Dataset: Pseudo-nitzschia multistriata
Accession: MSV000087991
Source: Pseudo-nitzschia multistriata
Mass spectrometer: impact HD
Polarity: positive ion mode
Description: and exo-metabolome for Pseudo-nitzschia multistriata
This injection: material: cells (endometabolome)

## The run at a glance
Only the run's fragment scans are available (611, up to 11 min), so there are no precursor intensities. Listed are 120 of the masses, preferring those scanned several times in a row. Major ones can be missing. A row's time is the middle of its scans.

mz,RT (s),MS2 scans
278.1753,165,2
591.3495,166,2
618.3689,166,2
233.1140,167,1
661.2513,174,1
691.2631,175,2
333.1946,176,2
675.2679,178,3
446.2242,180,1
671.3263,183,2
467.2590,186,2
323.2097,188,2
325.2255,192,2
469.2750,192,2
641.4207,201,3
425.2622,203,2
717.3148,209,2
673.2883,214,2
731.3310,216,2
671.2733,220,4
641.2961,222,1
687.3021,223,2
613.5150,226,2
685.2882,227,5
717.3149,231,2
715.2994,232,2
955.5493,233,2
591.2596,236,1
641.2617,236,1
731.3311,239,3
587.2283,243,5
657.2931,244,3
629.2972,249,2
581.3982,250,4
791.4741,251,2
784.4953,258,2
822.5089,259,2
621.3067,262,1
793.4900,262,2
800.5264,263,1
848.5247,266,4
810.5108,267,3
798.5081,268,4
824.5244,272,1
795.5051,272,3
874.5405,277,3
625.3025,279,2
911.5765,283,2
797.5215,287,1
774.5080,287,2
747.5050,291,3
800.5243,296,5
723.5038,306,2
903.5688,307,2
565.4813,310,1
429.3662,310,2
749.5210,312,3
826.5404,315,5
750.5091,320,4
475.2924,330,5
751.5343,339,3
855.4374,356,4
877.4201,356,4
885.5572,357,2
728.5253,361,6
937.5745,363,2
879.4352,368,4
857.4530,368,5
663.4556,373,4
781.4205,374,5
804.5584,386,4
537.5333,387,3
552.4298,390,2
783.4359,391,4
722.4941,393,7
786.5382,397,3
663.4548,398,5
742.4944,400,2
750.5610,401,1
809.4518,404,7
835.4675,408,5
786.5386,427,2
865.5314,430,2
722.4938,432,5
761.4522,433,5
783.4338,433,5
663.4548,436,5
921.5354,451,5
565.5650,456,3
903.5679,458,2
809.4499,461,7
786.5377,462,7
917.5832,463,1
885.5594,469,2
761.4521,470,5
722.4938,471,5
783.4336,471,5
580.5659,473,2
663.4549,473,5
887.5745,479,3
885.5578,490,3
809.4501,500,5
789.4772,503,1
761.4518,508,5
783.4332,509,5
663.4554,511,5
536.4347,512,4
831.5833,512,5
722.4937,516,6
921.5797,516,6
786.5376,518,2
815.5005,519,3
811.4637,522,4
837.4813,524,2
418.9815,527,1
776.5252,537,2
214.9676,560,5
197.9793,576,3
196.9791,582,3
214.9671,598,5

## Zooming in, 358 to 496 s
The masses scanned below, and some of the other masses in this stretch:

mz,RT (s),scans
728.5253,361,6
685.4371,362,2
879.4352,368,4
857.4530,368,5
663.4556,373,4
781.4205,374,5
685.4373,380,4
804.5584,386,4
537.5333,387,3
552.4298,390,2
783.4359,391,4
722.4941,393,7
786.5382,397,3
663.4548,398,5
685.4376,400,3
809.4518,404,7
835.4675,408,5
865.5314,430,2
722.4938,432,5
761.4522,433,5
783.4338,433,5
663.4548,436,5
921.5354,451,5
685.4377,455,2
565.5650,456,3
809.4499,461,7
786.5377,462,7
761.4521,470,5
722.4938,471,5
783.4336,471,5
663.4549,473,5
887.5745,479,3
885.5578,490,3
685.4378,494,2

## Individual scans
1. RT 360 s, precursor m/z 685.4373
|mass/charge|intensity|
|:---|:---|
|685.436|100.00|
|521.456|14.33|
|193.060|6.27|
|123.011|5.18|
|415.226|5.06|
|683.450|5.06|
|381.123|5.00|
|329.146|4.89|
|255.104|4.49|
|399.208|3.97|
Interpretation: Ion formula probably C42H63NaO4P+. This ion alone may not settle the call.

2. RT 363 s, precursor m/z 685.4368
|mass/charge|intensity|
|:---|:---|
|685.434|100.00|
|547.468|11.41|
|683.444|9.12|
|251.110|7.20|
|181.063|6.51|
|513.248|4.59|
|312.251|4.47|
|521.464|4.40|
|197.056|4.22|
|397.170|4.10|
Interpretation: Ion formula C42H63NaO4P+; adduct and structure open. This ion alone may not settle the call.

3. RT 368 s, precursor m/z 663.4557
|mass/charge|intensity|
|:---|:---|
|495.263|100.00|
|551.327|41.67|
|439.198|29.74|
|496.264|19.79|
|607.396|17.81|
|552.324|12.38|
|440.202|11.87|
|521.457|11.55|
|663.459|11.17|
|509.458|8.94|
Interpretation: Ion formula C42H64O4P+; adduct and structure open. A better scan would help confirm this.

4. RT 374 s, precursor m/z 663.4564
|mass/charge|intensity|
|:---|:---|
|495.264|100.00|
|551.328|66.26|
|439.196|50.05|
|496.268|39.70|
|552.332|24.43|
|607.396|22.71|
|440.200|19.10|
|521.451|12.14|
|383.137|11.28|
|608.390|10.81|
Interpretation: Ion formula probably C42H64O4P+. A better scan would help confirm this.

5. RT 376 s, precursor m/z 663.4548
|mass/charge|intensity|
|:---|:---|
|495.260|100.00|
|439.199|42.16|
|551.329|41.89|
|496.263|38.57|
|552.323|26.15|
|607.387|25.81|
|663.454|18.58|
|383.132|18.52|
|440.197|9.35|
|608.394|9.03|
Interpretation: Ion formula probably C42H64O4P+. A better scan would help confirm this. Some main peaks are unassigned, so the spectrum may be mixed.

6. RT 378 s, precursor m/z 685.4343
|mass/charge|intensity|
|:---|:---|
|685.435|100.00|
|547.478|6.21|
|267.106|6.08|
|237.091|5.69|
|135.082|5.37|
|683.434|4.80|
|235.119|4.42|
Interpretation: Ion formula probably C42H63NaO4P+. This ion alone may not settle the call.

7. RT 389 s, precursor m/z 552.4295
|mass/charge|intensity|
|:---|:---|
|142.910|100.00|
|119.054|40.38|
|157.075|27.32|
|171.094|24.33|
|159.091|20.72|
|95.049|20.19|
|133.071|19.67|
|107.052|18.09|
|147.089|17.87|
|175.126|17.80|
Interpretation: Low-mass fragments fit 95.049 C6H7O+. No formula scored well. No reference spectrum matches.

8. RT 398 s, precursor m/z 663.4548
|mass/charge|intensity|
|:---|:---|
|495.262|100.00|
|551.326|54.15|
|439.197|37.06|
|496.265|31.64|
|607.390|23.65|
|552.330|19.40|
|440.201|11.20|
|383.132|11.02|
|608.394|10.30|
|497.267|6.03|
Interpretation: Ion formula C42H64O4P+; adduct and structure open. A better scan would help confirm this.

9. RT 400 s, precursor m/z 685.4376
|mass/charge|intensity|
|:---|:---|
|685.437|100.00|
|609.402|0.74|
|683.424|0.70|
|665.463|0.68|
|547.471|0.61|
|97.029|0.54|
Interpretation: Ion formula probably C37H67O7P2+.

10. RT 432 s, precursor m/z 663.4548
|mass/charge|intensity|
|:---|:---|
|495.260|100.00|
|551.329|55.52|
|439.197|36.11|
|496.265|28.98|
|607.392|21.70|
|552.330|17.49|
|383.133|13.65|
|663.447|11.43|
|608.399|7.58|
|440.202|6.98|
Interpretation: Ion formula C42H64O4P+; adduct and structure open. A better scan would help confirm this. Some main peaks are unassigned, so the spectrum may be mixed.

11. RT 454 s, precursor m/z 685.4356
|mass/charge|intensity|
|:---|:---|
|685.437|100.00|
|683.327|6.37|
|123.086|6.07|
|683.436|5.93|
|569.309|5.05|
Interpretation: Ion formula C42H63NaO4P+; adduct and structure open. This ion alone may not settle the call.

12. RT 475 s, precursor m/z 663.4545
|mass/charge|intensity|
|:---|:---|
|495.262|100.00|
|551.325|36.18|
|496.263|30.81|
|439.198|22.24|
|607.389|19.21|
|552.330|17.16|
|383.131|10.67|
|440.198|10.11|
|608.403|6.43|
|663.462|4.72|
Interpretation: Ion formula C42H64O4P+; adduct and structure open. A better scan would help confirm this.

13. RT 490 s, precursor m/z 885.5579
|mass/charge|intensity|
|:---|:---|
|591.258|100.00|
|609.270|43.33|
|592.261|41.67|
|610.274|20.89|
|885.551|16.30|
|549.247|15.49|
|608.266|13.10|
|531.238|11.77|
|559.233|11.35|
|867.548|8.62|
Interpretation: Ion formula probably C55H73N4O6+. The call may need more than this one scan.

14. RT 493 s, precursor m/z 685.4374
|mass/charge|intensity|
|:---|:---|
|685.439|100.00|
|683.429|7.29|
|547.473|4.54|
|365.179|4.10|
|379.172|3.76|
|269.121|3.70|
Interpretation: Ion formula C42H63NaO4P+; adduct and structure open. This ion alone may not settle the call.

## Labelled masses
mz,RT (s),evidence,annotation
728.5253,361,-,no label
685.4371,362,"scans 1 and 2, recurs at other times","tentatively C42H63NaO4P+ (perhaps background, or a peak's tail)"
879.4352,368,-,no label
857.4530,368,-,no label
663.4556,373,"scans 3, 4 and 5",probably C42H64O4P+
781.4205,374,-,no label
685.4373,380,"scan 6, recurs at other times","tentatively C42H63NaO4P+ (perhaps background, or a peak's tail)"
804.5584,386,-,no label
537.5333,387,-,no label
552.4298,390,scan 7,no label
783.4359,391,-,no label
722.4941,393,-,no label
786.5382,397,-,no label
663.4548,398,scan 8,probably C42H64O4P+
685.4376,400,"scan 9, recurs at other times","tentatively C37H67O7P2+ (perhaps background, or a peak's tail)"
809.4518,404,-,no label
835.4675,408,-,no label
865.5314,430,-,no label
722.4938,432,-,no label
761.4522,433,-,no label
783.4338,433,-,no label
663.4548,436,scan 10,probably C42H64O4P+ (the spectrum may be mixed)
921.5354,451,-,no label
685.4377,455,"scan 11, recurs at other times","probably C42H63NaO4P+ (perhaps background, or a peak's tail)"
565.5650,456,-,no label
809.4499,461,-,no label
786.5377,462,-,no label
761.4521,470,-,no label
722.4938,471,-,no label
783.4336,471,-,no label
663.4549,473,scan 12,probably C42H64O4P+
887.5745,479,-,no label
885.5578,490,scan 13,tentatively C55H73N4O6+
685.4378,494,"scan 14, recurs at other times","probably C42H63NaO4P+ (perhaps background, or a peak's tail)"